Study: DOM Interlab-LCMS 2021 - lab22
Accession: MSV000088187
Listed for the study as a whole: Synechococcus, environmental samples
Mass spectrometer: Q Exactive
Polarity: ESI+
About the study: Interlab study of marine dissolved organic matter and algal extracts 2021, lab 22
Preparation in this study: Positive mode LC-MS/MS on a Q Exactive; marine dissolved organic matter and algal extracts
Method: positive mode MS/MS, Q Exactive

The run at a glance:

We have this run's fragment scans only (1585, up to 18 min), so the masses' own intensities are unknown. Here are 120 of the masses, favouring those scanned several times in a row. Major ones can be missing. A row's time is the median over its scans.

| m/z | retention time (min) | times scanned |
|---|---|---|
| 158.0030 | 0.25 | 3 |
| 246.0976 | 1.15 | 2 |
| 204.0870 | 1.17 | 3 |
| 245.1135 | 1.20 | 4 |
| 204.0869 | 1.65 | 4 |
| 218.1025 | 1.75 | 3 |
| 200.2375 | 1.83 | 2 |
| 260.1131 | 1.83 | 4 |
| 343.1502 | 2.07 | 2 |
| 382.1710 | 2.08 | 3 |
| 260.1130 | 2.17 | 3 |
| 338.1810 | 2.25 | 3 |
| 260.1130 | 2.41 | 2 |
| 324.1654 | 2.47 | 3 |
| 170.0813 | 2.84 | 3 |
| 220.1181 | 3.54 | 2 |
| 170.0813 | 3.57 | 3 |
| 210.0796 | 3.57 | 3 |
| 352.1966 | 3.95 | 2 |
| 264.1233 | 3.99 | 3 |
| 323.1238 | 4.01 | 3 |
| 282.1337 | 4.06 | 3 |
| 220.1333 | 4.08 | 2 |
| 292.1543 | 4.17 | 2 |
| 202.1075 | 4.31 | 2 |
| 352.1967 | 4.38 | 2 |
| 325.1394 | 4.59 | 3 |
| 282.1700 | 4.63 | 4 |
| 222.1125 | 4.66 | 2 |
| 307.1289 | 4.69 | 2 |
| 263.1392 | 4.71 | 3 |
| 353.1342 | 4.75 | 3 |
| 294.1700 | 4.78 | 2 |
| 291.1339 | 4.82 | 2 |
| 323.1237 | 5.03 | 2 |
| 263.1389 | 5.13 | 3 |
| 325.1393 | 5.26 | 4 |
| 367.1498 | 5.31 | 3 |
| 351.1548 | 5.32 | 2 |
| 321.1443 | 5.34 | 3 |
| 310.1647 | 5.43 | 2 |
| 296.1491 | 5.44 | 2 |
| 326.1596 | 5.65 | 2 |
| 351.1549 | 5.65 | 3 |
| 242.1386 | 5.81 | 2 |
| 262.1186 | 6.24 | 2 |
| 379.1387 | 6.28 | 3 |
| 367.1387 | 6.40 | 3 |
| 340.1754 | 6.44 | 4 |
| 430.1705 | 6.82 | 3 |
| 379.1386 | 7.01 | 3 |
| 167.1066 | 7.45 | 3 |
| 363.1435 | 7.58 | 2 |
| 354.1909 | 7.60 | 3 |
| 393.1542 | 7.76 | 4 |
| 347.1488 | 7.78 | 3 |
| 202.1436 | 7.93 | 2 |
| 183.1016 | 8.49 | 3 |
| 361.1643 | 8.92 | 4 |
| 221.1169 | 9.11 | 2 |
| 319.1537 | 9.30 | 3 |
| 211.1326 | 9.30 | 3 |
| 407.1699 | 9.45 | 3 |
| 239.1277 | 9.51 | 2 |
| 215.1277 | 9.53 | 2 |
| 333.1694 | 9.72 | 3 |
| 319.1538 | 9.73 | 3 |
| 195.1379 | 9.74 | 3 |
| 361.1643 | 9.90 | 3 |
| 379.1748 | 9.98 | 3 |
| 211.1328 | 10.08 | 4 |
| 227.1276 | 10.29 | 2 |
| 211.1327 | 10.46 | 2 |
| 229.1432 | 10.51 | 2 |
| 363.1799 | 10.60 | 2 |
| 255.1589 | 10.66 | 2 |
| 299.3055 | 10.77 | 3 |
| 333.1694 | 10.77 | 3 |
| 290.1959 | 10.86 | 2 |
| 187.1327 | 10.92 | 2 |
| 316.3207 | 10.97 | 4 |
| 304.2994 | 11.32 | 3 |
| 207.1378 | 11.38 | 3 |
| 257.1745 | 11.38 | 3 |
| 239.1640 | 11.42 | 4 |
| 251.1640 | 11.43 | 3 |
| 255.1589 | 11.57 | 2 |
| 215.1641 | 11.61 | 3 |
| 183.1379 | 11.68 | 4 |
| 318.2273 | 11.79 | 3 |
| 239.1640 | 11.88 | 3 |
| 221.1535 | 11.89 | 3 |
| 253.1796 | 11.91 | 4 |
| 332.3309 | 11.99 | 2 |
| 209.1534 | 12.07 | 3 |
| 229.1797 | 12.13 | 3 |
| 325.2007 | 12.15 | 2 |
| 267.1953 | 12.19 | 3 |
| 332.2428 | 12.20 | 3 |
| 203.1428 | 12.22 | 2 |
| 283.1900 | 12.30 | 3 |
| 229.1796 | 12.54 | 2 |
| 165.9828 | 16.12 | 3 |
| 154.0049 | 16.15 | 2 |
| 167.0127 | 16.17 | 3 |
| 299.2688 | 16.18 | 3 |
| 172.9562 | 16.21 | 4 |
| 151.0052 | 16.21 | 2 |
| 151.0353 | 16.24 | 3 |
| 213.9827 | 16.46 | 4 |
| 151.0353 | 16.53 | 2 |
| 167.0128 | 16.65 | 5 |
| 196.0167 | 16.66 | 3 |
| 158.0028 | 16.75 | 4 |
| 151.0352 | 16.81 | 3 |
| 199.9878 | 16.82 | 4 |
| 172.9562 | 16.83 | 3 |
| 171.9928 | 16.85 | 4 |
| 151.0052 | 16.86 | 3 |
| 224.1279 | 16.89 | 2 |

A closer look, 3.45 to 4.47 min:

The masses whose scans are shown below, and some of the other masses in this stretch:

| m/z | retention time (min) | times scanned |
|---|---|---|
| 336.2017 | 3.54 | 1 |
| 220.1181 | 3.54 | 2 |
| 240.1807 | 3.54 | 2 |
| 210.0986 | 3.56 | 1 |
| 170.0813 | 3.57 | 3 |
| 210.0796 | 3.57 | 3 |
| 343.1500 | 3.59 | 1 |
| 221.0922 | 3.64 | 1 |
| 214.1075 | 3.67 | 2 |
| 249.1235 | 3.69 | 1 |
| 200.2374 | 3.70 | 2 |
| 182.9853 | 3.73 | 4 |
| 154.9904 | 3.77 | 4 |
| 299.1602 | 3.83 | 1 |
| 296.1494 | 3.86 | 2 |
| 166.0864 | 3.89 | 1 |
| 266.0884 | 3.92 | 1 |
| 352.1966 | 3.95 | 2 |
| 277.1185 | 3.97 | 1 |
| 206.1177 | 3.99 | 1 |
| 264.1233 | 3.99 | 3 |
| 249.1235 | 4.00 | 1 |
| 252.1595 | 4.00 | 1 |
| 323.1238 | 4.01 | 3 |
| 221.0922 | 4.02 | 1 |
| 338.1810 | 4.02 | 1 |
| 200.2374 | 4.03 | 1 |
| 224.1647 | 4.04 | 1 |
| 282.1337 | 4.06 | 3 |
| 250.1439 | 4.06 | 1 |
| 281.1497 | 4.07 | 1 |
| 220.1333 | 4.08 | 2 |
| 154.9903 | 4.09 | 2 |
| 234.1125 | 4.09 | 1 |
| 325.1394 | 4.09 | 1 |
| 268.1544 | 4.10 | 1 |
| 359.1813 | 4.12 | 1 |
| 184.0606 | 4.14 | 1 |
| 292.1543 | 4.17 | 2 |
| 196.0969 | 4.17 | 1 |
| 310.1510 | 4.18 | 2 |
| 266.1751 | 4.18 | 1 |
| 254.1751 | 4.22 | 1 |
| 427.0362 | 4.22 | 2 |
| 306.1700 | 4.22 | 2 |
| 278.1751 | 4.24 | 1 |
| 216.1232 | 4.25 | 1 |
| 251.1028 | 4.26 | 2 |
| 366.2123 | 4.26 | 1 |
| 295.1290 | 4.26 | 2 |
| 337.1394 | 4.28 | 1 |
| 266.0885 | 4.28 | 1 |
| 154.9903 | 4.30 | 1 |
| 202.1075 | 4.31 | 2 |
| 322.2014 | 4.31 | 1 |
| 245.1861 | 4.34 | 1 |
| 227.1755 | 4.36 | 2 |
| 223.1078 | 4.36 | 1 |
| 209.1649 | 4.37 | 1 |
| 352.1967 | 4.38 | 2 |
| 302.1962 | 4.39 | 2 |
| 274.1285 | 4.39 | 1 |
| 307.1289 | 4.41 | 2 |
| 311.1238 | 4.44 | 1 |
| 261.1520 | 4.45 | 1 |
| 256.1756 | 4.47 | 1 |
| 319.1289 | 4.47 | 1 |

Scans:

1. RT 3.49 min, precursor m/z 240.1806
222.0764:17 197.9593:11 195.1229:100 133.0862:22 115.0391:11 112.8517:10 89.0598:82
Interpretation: Likely 3,6,9,12-Tetraoxatetradecan-1-ol, CCOCCOCCOCCOCCO (C10H22O5, [M+NH4]+). Likely class: Organooxygen compounds.
Candidates for C10H22O5 [M+NH4]+, with the chance of each: 3,6,9,12-Tetraoxatetradecan-1-ol, CCOCCOCCOCCOCCO (0.70); something else (0.30)
Assigned peaks: 195.1229 C8H19O5+ (loss of C2H7N); 115.0391 C5H7O3+; 89.0598 C4H9O2+

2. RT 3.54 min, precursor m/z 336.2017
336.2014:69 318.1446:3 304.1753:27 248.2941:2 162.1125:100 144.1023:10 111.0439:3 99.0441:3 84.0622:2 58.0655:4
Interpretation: C15H30NO7+; most likely C15H29NO7 as [M+H]+. No structure assigned.
Assigned peaks: 336.2014 C15H30NO7+ precursor; 304.1753 C14H26NO6+ (loss of CH4O); 162.1125 C7H16NO3+; 144.1023 C7H14NO2+; 58.0655 C3H8N+

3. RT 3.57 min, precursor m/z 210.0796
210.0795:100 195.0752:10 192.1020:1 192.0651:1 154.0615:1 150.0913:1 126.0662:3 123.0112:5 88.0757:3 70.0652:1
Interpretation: The ion is C7H16NO4S+.

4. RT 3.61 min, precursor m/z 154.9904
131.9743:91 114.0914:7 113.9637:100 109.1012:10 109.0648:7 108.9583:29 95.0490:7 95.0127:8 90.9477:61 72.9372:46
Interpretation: Likely inorganic or metal-containing ion.

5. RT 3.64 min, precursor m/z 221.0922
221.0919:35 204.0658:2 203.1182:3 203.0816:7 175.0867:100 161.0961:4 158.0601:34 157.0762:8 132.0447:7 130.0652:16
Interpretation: [M+H]+ of C11H12N2O3; best candidate, uncertain: Oxindolylalanine, NC(CC1C(=O)Nc2ccccc21)C(=O)O. Likely class: Indoles and derivatives.
Candidates for C11H12N2O3 [M+H]+, with the chance of each: Oxindolylalanine, NC(CC1C(=O)Nc2ccccc21)C(=O)O (0.64); O=C(O)C1CC2c3ccccc3NOC2N1 (0.04); 2-(3-amino-2-oxo-3,4-dihydro-1H-quinolin-4-yl)acetic acid, NC1C(=O)Nc2ccccc2C1CC(=O)O (0.04); O=C(O)C1CC2(O)c3ccccc3NC2N1 (0.03); something else (0.25)
Assigned peaks: 221.0919 C11H13N2O3+ precursor; 203.0816 C11H11N2O2+ (loss of H2O); 175.0867 C10H11N2O+ (loss of CH2O2); 158.0601 C10H8NO+ (loss of CH5NO2); 157.0762 C10H9N2+ (loss of CH2O2 + H2O); 132.0447 C8H6NO+ (loss of C3H7NO2); 130.0652 C9H8N+ (loss of C2H5NO3)

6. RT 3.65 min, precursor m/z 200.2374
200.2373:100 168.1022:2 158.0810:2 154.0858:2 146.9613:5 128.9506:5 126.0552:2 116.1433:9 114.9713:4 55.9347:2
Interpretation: Best ion formula, uncertain: C13H30N+.

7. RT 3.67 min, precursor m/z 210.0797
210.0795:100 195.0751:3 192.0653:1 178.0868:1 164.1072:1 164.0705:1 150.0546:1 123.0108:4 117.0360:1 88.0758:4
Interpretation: Likely 3[N-Morpholino]propane sulfonic acid, O=S(=O)(O)CCCN1CCOCC1 (C7H15NO4S, [M+H]+). Likely class: Oxazinanes.
Candidates for C7H15NO4S [M+H]+, with the chance of each: 3[N-Morpholino]propane sulfonic acid, O=S(=O)(O)CCCN1CCOCC1 (0.86); something else (0.14)
Assigned peaks: 210.0795 C7H16NO4S+ precursor; 123.0108 C3H7O3S+ (loss of C4H9NO); 117.0360 C5H9OS+ (loss of C2H7NO3); 88.0758 C4H10NO+

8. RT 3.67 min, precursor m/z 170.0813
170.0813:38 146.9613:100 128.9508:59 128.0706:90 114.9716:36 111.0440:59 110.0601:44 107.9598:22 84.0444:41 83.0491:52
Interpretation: The ion is C8H12NO3+.
Assigned peaks: 170.0813 C8H12NO3+ precursor; 128.0706 C6H10NO2+ (loss of C2H2O); 111.0440 C6H7O2+ (loss of C2H5NO); 110.0601 C6H8NO+ (loss of C2H4O2); 84.0444 C4H6NO+ (loss of C4H6O2); 83.0491 C5H7O+ (loss of C3H5NO2)

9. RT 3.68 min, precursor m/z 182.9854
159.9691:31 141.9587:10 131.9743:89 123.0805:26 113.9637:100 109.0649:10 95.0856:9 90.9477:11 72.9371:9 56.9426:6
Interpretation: Likely inorganic or metal-containing ion. This scan alone may not settle the call.

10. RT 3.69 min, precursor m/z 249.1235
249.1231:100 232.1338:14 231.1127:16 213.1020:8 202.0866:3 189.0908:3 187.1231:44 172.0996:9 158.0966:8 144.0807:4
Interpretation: C13H17N2O3+; most likely C13H16N2O3 as [M+H]+. No structure assigned.
Assigned peaks: 249.1231 C13H17N2O3+ precursor; 231.1127 C13H15N2O2+ (loss of H2O); 213.1020 C13H13N2O+ (loss of 2 H2O); 202.0866 C12H12NO2+ (loss of CH5NO); 189.0908 C12H13O2+ (loss of CH4N2O); 187.1231 C12H15N2+ (loss of CH2O3); 172.0996 C11H12N2+•; 158.0966 C11H12N+ (loss of C2H5NO3); 144.0807 C10H10N+

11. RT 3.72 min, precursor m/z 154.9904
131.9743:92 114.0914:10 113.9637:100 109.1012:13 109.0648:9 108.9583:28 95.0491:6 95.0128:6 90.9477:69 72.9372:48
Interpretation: Likely inorganic or metal-containing ion.

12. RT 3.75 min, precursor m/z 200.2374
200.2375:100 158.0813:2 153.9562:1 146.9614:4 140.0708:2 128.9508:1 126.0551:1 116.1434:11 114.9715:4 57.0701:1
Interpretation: Best ion formula, uncertain: C13H30N+. This scan alone may not settle the call.

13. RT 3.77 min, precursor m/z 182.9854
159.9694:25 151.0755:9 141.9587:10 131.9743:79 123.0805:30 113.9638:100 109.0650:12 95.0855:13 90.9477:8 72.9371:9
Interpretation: Likely inorganic or metal-containing ion. This scan alone may not settle the call.

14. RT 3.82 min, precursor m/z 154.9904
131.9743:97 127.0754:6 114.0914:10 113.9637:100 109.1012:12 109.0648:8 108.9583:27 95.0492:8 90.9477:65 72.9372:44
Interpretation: Likely inorganic or metal-containing ion.

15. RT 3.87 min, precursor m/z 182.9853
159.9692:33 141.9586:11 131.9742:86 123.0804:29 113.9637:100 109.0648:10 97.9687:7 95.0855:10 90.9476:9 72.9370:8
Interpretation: Likely inorganic or metal-containing ion. This scan alone may not settle the call.

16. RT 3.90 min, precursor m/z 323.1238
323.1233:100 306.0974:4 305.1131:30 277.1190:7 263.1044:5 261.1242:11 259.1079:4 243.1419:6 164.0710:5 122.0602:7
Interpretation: C15H19N2O6+; most likely C15H18N2O6 as [M+H]+. No structure assigned.
Assigned peaks: 323.1233 C15H19N2O6+ precursor; 306.0974 C15H16NO6+ (loss of NH3); 305.1131 C15H17N2O5+ (loss of H2O); 277.1190 C14H17N2O4+ (loss of CH2O2); 261.1242 C14H17N2O3+ (loss of CH2O3); 259.1079 C14H15N2O3+ (loss of CH2O2 + H2O); 164.0710 C9H10NO2+; 122.0602 C7H8NO+

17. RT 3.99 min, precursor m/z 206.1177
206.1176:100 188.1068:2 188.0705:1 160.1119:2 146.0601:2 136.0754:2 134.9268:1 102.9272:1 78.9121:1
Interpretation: C12H16NO2+; most likely C12H15NO2 as [M+H]+. No structure assigned.
Candidates for C12H15NO2 [M+H]+, with the chance of each: Normeperidinicacid, O=C(O)C1(c2ccccc2)CCNCC1 (0.11); something else (0.89)
Assigned peaks: 206.1176 C12H16NO2+ precursor; 188.1068 C12H14NO+ (loss of H2O); 160.1119 C11H14N+ (loss of CH2O2); 146.0601 C9H8NO+ (loss of C3H8O); 136.0754 C8H10NO+ (loss of C4H6O)

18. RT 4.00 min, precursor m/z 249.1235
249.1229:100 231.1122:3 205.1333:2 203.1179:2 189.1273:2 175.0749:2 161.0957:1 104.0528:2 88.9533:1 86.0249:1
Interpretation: Best ion formula, uncertain: C13H17N2O3+.
Assigned peaks: 249.1229 C13H17N2O3+ precursor; 231.1122 C13H15N2O2+ (loss of H2O); 205.1333 C12H17N2O+ (loss of CO2); 203.1179 C12H15N2O+ (loss of CH2O2); 175.0749 C11H11O2+ (loss of C2H6N2O); 161.0957 C11H13O+ (loss of C2H4N2O2)

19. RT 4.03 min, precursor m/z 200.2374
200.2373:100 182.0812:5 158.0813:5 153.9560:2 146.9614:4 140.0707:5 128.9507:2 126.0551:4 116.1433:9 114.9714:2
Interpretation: The ion is C13H30N+.

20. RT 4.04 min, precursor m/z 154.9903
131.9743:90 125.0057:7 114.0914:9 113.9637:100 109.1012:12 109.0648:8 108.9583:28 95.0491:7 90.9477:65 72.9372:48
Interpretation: Likely inorganic or metal-containing ion.

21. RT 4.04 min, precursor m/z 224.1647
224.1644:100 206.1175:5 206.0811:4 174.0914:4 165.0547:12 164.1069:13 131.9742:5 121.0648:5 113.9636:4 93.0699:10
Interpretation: Best ion formula, uncertain: C13H22NO2+. This spectrum alone may not be enough to confirm it.

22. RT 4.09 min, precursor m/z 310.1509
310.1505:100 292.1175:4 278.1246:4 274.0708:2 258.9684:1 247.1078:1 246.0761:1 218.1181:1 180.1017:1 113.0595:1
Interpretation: Losses from the precursor: CH4O to 278.1246. Fragments with one fitting formula: 113.0595 C6H9O2+.

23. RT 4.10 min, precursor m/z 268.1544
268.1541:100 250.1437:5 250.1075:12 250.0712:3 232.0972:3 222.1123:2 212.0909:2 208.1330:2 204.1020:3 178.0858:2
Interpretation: The ion is C14H22NO4+.

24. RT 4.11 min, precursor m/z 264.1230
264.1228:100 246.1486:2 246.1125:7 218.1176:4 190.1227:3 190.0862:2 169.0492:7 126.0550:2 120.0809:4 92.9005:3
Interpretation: C14H18NO4+; most likely C14H17NO4 as [M+H]+. No structure assigned.
Assigned peaks: 264.1228 C14H18NO4+ precursor; 246.1125 C14H16NO3+ (loss of H2O); 218.1176 C13H16NO2+ (loss of CH2O2); 190.1227 C12H16NO+ (loss of C2H2O3); 190.0862 C11H12NO2+ (loss of C3H6O2); 169.0492 C8H9O4+ (loss of C6H9N); 126.0550 C6H8NO2+; 120.0809 C8H10N+

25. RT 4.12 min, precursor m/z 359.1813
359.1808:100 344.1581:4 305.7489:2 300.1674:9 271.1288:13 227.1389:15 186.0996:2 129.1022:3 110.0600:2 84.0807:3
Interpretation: C16H27N2O7+; most likely C16H26N2O7 as [M+H]+. No structure assigned.
Assigned peaks: 359.1808 C16H27N2O7+ precursor; 344.1581 C15H24N2O7+•; 300.1674 C14H24N2O5+•; 271.1288 C12H19N2O5+ (loss of C4H8O2); 227.1389 C11H19N2O3+; 129.1022 C6H13N2O+; 110.0600 C6H8NO+; 84.0807 C5H10N+

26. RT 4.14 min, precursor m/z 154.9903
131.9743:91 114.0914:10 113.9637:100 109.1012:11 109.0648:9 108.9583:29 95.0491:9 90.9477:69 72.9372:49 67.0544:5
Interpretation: Likely inorganic or metal-containing ion.

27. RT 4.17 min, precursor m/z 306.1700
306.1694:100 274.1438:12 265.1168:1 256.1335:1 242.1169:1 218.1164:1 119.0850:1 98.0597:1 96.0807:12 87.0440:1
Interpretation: C17H24NO4+; most likely C17H23NO4 as [M+H]+. No structure assigned.
Candidates for C17H23NO4 [M+H]+, with the chance of each: COC(=O)C1=C(C)NC(C)=C(C(=O)OC)C1C1CC=CCC1 (0.05); COC1CC=C2CCN3CCCC4(O)COC(=O)C=C4C23C1 (0.05); something else (0.90)
Assigned peaks: 306.1694 C17H24NO4+ precursor; 274.1438 C16H20NO3+ (loss of CH4O); 256.1335 C16H18NO2+; 242.1169 C15H16NO2+; 119.0850 C9H11+; 98.0597 C5H8NO+; 96.0807 C6H10N+; 87.0440 C4H7O2+

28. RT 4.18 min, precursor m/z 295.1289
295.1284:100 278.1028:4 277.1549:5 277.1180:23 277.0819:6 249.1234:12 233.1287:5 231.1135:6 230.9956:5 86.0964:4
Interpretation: C14H19N2O5+; most likely C14H18N2O5 as [M+H]+. No structure assigned.
Assigned peaks: 295.1284 C14H19N2O5+ precursor; 278.1028 C14H16NO5+ (loss of NH3); 277.1180 C14H17N2O4+ (loss of H2O); 249.1234 C13H17N2O3+ (loss of CH2O2); 233.1287 C13H17N2O2+ (loss of CH2O3); 231.1135 C13H15N2O2+ (loss of CH2O2 + H2O); 86.0964 C5H12N+

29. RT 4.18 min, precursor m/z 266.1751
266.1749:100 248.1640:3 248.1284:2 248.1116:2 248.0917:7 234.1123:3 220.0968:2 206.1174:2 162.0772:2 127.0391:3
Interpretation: C15H24NO3+; most likely C15H23NO3 as [M+H]+. No structure assigned.

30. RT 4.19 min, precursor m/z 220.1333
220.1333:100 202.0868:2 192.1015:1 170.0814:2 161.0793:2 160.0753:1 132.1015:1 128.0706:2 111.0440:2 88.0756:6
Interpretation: C13H18NO2+; most likely C13H17NO2 as [M+H]+. No structure assigned.
Assigned peaks: 220.1333 C13H18NO2+ precursor; 192.1015 C11H14NO2+ (loss of C2H4); 160.0753 C10H10NO+ (loss of C3H8O); 132.1015 C6H14NO2+ (loss of C7H4); 128.0706 C6H10NO2+ (loss of C7H8); 111.0440 C6H7O2+; 88.0756 C4H10NO+

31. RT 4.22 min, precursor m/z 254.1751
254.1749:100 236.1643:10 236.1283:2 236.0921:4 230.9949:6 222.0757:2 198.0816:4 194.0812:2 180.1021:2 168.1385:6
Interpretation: Best ion formula, uncertain: C14H24NO3+.

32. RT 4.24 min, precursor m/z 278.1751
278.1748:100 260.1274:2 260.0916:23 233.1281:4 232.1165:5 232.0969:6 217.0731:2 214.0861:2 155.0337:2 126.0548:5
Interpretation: Fragments with one fitting formula: 126.0548 C6H8NO2+.

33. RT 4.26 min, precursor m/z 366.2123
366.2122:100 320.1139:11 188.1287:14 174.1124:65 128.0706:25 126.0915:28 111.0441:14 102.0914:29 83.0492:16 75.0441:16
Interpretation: C16H32NO8+; most likely C16H31NO8 as [M+H]+. No structure assigned. Likely class: Organooxygen compounds. This scan alone may not settle the call.
Assigned peaks: 366.2122 C16H32NO8+ precursor; 188.1287 C9H18NO3+; 174.1124 C8H16NO3+; 128.0706 C6H10NO2+; 126.0915 C7H12NO+; 111.0441 C6H7O2+; 102.0914 C5H12NO+; 83.0492 C5H7O+; 75.0441 C3H7O2+

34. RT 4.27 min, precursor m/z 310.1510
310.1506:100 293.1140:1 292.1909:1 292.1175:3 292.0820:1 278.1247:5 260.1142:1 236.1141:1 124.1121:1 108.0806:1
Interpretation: Losses from the precursor: CH4O to 278.1247. Fragments with one fitting formula: 124.1121 C8H14N+, 108.0806 C7H10N+.

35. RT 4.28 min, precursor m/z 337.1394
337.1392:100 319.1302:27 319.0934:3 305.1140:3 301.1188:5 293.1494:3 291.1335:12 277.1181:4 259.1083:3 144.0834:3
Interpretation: C16H21N2O6+; most likely C16H20N2O6 as [M+H]+. No structure assigned.

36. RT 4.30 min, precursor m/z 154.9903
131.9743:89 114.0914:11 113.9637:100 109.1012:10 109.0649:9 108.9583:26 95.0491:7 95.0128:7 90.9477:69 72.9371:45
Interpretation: Likely inorganic or metal-containing ion.

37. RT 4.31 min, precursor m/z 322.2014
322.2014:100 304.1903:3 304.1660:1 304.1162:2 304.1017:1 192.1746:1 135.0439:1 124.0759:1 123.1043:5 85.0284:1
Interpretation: C18H28NO4+; most likely C18H27NO4 as [M+H]+. No structure assigned.
Assigned peaks: 322.2014 C18H28NO4+ precursor; 304.1903 C18H26NO3+ (loss of H2O); 304.1660 C18H24O4+•; 192.1746 C13H22N+; 135.0439 C8H7O2+; 124.0759 C7H10NO+; 85.0284 C4H5O2+

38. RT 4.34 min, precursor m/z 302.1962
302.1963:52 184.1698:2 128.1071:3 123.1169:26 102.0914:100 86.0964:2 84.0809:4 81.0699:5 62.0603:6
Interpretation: [M+H]+ of C15H27NO5; best candidate, uncertain: CC1(C)CC(OC(=O)CCC(=O)O)CC(C)(C)N1CCO.
Candidates for C15H27NO5 [M+H]+, with the chance of each: CC1(C)CC(OC(=O)CCC(=O)O)CC(C)(C)N1CCO (0.65); CC1(C)CC(O)CC(C)(C)N1CCOC(=O)CCC(=O)O (0.05); CCON1C(C)(C)CC(OC(=O)CCC(=O)O)CC1(C)C (0.04); CC(O)N1C(C)(C)CC(OC(=O)CCC(=O)O)CC1(C)C (0.03); something else (0.23)
Assigned peaks: 302.1963 C15H28NO5+ precursor; 123.1169 C9H15+; 102.0914 C5H12NO+; 84.0809 C5H10N+; 81.0699 C6H9+; 62.0603 C2H8NO+

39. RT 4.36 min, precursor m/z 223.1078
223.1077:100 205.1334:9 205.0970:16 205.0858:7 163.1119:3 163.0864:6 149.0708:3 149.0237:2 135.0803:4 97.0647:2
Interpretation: C11H15N2O3+; most likely C11H14N2O3 as [M+H]+. No structure assigned.
Assigned peaks: 223.1077 C11H15N2O3+ precursor; 205.0970 C11H13N2O2+ (loss of H2O); 163.0864 C9H11N2O+ (loss of C2H4O2); 149.0708 C8H9N2O+ (loss of C3H6O2); 149.0237 C8H5O3+ (loss of C3H10N2); 135.0803 C9H11O+ (loss of C2H4N2O2); 97.0647 C6H9O+

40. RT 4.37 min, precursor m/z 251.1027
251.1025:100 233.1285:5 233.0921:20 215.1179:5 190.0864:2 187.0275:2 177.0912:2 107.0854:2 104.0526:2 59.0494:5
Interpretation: C12H15N2O4+; most likely C12H14N2O4 as [M+H]+. No structure assigned.
Assigned peaks: 251.1025 C12H15N2O4+ precursor; 233.0921 C12H13N2O3+ (loss of H2O); 190.0864 C11H12NO2+ (loss of CH3NO2); 177.0912 C11H13O2+ (loss of CH2N2O2); 107.0854 C8H11+; 59.0494 C3H7O+

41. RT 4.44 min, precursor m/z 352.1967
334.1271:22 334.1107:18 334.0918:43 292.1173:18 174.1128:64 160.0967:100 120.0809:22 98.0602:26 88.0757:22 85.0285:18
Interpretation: C15H30NO8+; most likely C15H29NO8 as [M+H]+. No structure assigned. This scan alone may not settle the call.
Assigned peaks: 174.1128 C8H16NO3+; 160.0967 C7H14NO3+; 120.0809 C8H10N+; 98.0602 C5H8NO+; 88.0757 C4H10NO+; 85.0285 C4H5O2+

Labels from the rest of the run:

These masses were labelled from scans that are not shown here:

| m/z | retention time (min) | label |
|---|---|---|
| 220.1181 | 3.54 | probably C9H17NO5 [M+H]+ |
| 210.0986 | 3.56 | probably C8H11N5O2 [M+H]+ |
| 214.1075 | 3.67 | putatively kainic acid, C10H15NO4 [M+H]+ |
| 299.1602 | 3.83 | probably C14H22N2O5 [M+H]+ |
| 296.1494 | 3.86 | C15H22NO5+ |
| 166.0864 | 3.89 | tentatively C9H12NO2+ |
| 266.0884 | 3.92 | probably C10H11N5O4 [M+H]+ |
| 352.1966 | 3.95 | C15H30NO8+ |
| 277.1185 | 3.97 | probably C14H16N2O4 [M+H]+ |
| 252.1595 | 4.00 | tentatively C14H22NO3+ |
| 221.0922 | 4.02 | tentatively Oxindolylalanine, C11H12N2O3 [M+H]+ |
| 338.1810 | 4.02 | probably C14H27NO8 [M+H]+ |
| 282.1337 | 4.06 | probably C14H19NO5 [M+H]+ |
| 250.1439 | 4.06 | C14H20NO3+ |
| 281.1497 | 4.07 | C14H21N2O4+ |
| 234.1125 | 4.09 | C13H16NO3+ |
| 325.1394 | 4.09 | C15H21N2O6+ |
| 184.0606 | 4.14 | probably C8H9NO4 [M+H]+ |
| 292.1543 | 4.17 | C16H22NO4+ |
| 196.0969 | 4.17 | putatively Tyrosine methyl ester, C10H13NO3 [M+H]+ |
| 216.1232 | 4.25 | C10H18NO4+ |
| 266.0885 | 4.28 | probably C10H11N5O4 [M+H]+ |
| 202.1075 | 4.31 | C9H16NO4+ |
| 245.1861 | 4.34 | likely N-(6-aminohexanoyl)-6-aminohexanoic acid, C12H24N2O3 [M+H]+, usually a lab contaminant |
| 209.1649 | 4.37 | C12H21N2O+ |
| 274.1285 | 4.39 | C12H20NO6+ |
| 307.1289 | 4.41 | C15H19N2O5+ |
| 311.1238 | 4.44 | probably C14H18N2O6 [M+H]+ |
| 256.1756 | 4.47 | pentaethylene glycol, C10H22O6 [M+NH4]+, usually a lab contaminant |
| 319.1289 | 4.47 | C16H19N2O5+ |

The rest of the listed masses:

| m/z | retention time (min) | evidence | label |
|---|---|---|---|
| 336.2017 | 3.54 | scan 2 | probably C15H29NO7 [M+H]+ |
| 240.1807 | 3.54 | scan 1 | likely 3,6,9,12-Tetraoxatetradecan-1-ol, C10H22O5 [M+NH4]+, usually a lab contaminant |
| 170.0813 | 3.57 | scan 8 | C8H12NO3+ |
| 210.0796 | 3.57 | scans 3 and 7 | likely 3[N-Morpholino]propane sulfonic acid, C7H15NO4S [M+H]+, usually a lab contaminant |
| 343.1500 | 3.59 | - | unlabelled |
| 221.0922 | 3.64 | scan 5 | tentatively Oxindolylalanine, C11H12N2O3 [M+H]+ |
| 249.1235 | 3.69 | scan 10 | probably C13H16N2O3 [M+H]+ |
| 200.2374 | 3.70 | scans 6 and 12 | tentatively C13H30N+ |
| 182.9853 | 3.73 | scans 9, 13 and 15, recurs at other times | probably an inorganic or metal-containing ion (perhaps background, or a peak's tail) |
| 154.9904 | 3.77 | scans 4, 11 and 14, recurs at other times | probably an inorganic or metal-containing ion (perhaps background, or a peak's tail) |
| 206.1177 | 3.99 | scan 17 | probably C12H15NO2 [M+H]+ |
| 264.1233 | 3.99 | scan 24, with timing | probably [M+H-H2O]+ of the molecule that gives 282.1337 (C14H19NO5) |
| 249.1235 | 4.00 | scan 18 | tentatively C13H17N2O3+ |
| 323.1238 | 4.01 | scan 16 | probably C15H18N2O6 [M+H]+ |
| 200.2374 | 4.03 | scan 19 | probably C13H30N+ |
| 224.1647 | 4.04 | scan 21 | tentatively C13H22NO2+ |
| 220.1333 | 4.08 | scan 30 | probably C13H17NO2 [M+H]+ |
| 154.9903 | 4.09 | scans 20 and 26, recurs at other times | probably an inorganic or metal-containing ion (perhaps background, or a peak's tail) |
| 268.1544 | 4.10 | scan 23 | probably C14H22NO4+ |
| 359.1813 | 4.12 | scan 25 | probably C16H26N2O7 [M+H]+ |
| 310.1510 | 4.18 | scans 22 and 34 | unlabelled |
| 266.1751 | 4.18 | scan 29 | probably C15H23NO3 [M+H]+ |
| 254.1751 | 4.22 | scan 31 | tentatively C14H24NO3+ |
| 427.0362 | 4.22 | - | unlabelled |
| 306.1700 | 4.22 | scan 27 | probably C17H23NO4 [M+H]+ |
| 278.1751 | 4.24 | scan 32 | unlabelled |
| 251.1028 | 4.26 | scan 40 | probably C12H14N2O4 [M+H]+ |
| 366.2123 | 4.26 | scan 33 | probably C16H31NO8 [M+H]+ |
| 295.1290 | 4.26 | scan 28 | probably C14H18N2O5 [M+H]+ |
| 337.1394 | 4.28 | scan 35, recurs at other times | probably C16H20N2O6 [M+H]+ (perhaps background, or a peak's tail) |
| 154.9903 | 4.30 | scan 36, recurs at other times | probably an inorganic or metal-containing ion (perhaps background, or a peak's tail) |
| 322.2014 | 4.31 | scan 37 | probably C18H27NO4 [M+H]+ |
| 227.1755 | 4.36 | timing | probably [M+H-H2O]+ of the molecule that gives 245.1861 (likely N-(6-aminohexanoyl)-6-aminohexanoic acid), usually a lab contaminant |
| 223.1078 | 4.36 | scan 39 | probably C11H14N2O3 [M+H]+ |
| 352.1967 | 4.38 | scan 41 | probably C15H29NO8 [M+H]+ |
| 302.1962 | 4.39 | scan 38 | tentatively CC1(C)CC(OC(=O)CCC(=O)O)CC(C)(C)N1CCO, C15H27NO5 [M+H]+, usually a lab contaminant |
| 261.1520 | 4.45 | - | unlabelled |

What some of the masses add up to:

- At 4.06 min, 2 masses probably come from one molecule, C14H19NO5: 282.1337 [M+H]+ and 264.1233 [M+H-H2O]+.
- At 4.34 min, 2 masses probably come from one molecule, likely N-(6-aminohexanoyl)-6-aminohexanoic acid (C12H24N2O3), usually a lab contaminant: 245.1861 [M+H]+ and 227.1755 [M+H-H2O]+.